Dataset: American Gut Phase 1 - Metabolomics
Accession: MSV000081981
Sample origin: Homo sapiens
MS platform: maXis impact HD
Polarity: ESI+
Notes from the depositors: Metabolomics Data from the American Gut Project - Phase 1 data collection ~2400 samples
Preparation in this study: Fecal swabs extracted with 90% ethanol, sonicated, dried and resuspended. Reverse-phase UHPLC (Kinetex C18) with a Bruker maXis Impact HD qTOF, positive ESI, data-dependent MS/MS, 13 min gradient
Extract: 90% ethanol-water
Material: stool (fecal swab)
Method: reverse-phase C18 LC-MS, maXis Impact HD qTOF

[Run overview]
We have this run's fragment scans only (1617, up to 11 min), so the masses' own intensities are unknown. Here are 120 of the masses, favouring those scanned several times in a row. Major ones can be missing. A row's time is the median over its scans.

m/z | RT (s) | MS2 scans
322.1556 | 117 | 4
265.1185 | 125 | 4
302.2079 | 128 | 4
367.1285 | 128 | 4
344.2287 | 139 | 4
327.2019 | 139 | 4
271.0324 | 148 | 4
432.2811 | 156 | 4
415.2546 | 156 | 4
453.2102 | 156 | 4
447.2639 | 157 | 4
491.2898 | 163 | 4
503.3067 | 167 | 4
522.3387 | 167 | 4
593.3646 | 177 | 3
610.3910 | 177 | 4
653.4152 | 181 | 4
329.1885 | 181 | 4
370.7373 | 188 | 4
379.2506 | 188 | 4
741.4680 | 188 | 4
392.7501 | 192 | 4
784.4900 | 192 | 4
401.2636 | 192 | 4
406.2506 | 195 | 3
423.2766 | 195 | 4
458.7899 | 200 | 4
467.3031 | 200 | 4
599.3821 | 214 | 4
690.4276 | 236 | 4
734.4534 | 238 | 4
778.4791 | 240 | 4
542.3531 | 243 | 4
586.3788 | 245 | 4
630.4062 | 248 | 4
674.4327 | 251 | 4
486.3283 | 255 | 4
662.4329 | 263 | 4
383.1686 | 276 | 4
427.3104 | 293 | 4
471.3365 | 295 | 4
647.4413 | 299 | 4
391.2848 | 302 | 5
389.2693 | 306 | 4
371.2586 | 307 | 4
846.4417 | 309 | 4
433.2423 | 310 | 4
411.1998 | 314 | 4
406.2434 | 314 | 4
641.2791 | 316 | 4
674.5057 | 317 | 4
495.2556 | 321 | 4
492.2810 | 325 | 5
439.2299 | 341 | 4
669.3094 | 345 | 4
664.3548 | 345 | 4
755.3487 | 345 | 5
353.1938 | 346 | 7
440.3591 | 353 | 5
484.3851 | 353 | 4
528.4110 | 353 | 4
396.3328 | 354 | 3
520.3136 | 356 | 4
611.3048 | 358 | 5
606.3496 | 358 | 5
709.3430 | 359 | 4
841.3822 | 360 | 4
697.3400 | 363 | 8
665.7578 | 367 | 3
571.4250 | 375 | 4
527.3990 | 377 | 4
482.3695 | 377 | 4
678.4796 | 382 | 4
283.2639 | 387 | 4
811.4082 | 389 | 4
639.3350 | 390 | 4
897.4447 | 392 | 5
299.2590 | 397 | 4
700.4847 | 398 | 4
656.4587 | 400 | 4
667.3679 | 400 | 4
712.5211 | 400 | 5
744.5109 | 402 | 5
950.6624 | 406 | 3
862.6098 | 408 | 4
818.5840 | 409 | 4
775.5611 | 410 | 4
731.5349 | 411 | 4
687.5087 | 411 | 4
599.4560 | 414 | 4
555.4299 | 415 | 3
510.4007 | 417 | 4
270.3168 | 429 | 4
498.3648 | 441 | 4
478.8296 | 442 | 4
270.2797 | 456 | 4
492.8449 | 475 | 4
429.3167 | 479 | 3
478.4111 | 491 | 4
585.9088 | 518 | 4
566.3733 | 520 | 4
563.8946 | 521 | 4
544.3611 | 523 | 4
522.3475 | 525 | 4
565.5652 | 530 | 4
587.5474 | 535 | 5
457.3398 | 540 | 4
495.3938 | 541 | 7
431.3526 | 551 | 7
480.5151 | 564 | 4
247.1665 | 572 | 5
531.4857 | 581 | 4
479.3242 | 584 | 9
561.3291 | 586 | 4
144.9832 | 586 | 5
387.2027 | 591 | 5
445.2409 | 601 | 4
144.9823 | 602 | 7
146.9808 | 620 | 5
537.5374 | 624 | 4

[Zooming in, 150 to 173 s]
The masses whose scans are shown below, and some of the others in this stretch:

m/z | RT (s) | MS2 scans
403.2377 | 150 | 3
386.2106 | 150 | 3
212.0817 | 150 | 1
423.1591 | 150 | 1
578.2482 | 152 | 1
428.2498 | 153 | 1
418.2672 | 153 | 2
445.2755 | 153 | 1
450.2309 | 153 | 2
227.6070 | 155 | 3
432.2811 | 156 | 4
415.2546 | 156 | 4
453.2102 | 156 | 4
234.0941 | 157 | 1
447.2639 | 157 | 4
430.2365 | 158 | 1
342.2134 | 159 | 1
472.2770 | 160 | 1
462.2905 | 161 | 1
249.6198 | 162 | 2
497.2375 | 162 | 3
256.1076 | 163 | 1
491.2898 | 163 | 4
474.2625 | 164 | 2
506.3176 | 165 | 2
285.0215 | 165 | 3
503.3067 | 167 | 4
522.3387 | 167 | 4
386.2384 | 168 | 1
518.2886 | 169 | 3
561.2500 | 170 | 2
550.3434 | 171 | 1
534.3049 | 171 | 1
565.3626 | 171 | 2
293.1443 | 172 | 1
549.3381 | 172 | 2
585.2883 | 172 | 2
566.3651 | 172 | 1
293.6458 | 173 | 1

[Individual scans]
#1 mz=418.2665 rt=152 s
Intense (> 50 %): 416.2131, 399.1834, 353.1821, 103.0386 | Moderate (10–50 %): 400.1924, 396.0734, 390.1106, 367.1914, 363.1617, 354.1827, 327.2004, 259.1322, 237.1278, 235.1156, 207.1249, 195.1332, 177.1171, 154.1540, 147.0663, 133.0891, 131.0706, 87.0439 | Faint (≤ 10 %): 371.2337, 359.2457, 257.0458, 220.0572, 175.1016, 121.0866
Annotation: Low-mass fragments fit 131.0706 C6H11O3+, 121.0866 C5H13O3+, 103.0386 C4H7O3+, 87.0439 C4H7O2+.

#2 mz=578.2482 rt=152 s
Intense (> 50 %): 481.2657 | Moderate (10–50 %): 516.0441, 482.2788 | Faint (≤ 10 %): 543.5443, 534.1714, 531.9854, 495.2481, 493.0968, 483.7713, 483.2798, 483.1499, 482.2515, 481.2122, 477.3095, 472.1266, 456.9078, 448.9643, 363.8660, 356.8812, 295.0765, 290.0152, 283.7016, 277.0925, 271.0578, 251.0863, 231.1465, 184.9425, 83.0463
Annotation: Ranked ion formulas (unconfirmed): C30H41KN3O4S+, score 0.41.

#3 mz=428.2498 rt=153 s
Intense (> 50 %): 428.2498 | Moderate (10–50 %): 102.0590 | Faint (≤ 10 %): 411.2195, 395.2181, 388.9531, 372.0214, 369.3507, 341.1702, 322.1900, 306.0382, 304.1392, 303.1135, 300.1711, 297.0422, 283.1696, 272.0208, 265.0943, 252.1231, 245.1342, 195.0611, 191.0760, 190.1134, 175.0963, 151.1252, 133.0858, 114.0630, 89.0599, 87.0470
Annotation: Ion formula probably C19H34N5O6+. This scan alone may not settle the call.

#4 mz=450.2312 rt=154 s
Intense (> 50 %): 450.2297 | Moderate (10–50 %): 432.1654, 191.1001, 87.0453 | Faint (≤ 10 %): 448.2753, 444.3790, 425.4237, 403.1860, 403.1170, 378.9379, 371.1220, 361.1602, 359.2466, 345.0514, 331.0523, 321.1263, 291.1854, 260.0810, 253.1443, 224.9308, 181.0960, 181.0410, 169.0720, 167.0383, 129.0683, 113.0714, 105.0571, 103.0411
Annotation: Ion formula probably C19H33N5NaO6+. Another ion of the same compound would help confirm this.

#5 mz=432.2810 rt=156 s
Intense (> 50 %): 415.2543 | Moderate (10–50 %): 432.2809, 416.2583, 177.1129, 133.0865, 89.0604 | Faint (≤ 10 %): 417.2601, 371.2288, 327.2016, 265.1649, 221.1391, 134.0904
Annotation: [M+NH4]+ of C18H38O10, probably Nonaethylene glycol, OCCOCCOCCOCCOCCOCCOCCOCCOCCO. Class: Organooxygen compounds.
Peaks: 89.0604: C4H9O2+ | 177.1129: C8H17O4+ | 221.1391: C10H21O5+ | 415.2543: C18H39O10+ loss of NH3 | 432.2809: C18H42NO10+ (precursor)
Ranked candidates for C18H38O10 [M+NH4]+: Nonaethylene glycol, OCCOCCOCCOCCOCCOCCOCCOCCOCCO: 0.87 | something else: 0.13

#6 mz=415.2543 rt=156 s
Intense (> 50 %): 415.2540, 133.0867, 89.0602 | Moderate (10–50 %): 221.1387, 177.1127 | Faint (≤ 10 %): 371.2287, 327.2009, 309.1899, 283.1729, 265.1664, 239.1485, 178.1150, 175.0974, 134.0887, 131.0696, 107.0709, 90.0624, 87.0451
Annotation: Elutes with scan 5, and together they fit one molecule, C18H38O10, as [M+NH4]+ there and [M+H]+ here. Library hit: Nonaethylene glycol; C18H38O10; [M+H]+; OCCOCCOCCOCCOCCOCCOCCOCCOCCO.
Peaks: 89.0602: C4H9O2+ | 107.0709: C4H11O3+ | 131.0696: C6H11O3+ | 177.1127: C8H17O4+ | 221.1387: C10H21O5+ | 239.1485: C10H23O6+ | 283.1729: C12H27O7+ | 309.1899: C14H29O7+ | 327.2009: C14H31O8+ loss of C4H8O2 | 371.2287: C16H35O9+ loss of C2H4O | 415.2540: C18H39O10+ (precursor)

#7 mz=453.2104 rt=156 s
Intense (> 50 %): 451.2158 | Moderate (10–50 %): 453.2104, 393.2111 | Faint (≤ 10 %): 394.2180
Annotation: Comes out with scan 5, and the two masses fit one molecule, C18H38O10, as [M+NH4]+ there and [M+K]+ here. That would make the ion C18H38KO10+.

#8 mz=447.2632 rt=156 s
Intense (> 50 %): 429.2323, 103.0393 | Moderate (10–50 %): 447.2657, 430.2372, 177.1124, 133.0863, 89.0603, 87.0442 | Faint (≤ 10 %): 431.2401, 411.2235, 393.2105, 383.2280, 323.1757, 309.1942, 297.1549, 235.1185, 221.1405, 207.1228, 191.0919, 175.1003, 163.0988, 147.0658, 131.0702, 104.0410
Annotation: Low-mass fragments fit 103.0393 C4H7O3+, 89.0603 C4H9O2+, 87.0442 C4H7O2+.

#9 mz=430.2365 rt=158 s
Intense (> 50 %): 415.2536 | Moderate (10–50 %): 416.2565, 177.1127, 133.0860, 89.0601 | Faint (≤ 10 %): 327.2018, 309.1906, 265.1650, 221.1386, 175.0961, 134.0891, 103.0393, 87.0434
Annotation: Low-mass fragments fit 103.0393 C4H7O3+, 89.0601 C4H9O2+.

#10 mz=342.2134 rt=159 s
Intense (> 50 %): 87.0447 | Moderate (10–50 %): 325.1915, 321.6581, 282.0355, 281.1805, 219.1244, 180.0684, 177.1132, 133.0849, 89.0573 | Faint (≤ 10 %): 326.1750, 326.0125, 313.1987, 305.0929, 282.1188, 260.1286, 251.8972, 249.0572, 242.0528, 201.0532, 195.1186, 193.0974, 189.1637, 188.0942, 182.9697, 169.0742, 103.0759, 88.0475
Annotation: Low-mass fragments fit 103.0759 C5H11O2+, 87.0447 C4H7O2+.

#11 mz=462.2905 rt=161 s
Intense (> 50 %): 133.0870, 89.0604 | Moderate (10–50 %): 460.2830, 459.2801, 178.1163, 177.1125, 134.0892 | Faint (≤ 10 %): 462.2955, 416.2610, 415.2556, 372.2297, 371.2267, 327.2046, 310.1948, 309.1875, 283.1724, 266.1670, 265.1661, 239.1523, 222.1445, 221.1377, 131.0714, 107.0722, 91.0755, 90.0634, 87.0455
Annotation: Composition C19H44NO11+; not identified further. This scan alone may not settle the call.

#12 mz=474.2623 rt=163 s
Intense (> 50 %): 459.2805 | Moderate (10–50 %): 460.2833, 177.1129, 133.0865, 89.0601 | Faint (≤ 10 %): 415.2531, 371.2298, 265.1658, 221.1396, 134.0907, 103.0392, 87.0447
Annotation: Low-mass fragments fit 89.0601 C4H9O2+.

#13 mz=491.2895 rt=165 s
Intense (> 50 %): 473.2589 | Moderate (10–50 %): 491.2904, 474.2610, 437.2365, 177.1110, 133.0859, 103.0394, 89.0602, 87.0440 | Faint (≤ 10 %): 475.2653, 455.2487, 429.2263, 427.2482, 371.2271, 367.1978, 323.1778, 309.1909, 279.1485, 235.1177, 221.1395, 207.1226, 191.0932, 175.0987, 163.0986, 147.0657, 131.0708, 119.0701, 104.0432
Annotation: Ion formula probably C28H44O5P+. This spectrum alone may not be enough to confirm it.

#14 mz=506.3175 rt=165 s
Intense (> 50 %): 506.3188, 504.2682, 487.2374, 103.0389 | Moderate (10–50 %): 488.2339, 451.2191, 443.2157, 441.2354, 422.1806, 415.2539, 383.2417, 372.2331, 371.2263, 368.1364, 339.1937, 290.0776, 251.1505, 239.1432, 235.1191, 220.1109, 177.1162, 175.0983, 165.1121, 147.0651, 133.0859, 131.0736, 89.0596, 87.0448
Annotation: Composition C21H48NO12+; not identified further.

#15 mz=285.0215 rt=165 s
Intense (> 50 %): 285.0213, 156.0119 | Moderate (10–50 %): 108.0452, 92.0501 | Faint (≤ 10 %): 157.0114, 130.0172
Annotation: [M+H]+ of C10H9ClN4O2S, probably Sulfachloropyridazine, Nc1ccc(S(=O)(=O)Nc2ccc(Cl)nn2)cc1. Class: Benzene and substituted derivatives.
Peaks: 92.0501: C6H6N+ | 130.0172: C4H5ClN3+ | 156.0119: C6H6NO2S+ | 285.0213: C10H10ClN4O2S+ (precursor)
Ranked candidates for C10H9ClN4O2S [M+H]+: Sulfachloropyridazine, Nc1ccc(S(=O)(=O)Nc2ccc(Cl)nn2)cc1: 0.90 | Sulfaclozine, Nc1ccc(S(=O)(=O)Nc2cncc(Cl)n2)cc1: 0.04 | something else: 0.06

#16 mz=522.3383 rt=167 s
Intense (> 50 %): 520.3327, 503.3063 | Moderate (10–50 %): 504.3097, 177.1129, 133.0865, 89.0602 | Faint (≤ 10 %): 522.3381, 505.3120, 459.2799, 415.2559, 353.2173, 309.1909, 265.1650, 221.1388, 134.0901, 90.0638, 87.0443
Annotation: Low-mass fragments fit 89.0602 C4H9O2+.

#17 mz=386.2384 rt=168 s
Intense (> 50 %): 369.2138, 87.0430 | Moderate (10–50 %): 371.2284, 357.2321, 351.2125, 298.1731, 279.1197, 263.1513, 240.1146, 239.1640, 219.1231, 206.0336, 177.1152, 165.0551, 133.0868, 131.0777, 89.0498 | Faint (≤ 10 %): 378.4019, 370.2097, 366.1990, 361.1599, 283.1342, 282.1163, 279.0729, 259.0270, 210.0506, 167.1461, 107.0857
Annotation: Composition C16H36NO9+; not identified further. This scan alone may not settle the call.

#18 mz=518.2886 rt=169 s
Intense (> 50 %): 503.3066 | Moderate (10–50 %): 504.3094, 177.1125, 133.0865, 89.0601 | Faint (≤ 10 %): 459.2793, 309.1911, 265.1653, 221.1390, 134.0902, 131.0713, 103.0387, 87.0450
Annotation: Low-mass fragments fit 89.0601 C4H9O2+.

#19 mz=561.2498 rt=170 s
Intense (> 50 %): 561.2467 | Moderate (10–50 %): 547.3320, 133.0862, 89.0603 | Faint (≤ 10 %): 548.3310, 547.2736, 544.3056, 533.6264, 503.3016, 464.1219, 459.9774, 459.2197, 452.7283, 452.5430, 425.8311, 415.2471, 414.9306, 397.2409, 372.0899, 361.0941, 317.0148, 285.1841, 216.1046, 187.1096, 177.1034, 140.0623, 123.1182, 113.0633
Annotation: Low-mass fragments fit 89.0603 C4H9O2+.

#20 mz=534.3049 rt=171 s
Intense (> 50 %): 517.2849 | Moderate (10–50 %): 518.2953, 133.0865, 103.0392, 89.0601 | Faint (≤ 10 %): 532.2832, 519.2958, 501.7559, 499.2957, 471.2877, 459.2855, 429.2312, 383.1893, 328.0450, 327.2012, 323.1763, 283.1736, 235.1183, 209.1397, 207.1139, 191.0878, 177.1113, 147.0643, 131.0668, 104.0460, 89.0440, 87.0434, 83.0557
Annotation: Low-mass fragments fit 103.0392 C4H7O3+, 89.0601 C4H9O2+, 87.0434 C4H7O2+.

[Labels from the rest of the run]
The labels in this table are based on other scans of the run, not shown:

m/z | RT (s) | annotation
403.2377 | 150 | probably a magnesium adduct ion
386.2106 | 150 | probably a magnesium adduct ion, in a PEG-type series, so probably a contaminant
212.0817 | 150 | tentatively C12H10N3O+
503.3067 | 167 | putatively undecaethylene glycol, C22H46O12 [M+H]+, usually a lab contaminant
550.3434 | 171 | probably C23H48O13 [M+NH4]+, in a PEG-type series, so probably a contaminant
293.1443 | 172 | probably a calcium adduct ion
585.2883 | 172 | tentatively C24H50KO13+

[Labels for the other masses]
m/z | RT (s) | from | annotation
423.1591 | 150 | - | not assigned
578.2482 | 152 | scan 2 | not assigned
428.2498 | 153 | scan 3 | tentatively C19H34N5O6+
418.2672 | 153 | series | probably an ethoxylated polymer, one of a series 44.026 Da apart in neutral mass
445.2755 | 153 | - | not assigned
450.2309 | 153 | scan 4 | tentatively C19H33N5NaO6+
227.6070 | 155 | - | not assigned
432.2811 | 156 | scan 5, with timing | probably [M+NH4]+ of the molecule that gives 415.2546 (putatively Nonaethylene glycol), usually a lab contaminant
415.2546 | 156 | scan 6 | putatively Nonaethylene glycol, C18H38O10 [M+H]+, usually a lab contaminant
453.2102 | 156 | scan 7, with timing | probably [M+K]+ of the molecule that gives 415.2546 (putatively Nonaethylene glycol), usually a lab contaminant
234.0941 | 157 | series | probably an ethoxylated polymer, one of a series 44.026 Da apart in neutral mass
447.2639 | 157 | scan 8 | not assigned
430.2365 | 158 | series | probably an ethoxylated polymer, one of a series 44.026 Da apart in neutral mass
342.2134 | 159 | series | probably an ethoxylated polymer, one of a series 44.026 Da apart in neutral mass
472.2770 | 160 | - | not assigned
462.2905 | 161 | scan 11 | probably C19H44NO11+, in a PEG-type series, so probably a contaminant
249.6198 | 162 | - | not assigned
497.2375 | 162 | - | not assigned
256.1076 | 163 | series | probably an ethoxylated polymer, one of a series 44.026 Da apart in neutral mass
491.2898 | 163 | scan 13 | tentatively C28H44O5P+
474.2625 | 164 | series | probably an ethoxylated polymer, one of a series 44.026 Da apart in neutral mass
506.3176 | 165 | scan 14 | probably C21H48NO12+, in a PEG-type series, so probably a contaminant
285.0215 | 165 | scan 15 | likely Sulfachloropyridazine, C10H9ClN4O2S [M+H]+, often an added standard
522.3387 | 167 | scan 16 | not assigned
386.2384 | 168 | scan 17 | probably C16H36NO9+, in a PEG-type series, so probably a contaminant
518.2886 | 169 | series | probably an ethoxylated polymer, one of a series 44.026 Da apart in neutral mass
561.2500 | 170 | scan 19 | not assigned
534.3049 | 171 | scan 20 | not assigned
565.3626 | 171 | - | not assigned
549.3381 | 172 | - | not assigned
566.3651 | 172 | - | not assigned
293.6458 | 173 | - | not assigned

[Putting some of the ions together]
- At 156 s, 3 masses probably come from one molecule, putatively Nonaethylene glycol (C18H38O10), usually a lab contaminant: 415.2546 [M+H]+, 432.2811 [M+NH4]+ and 453.2102 [M+K]+.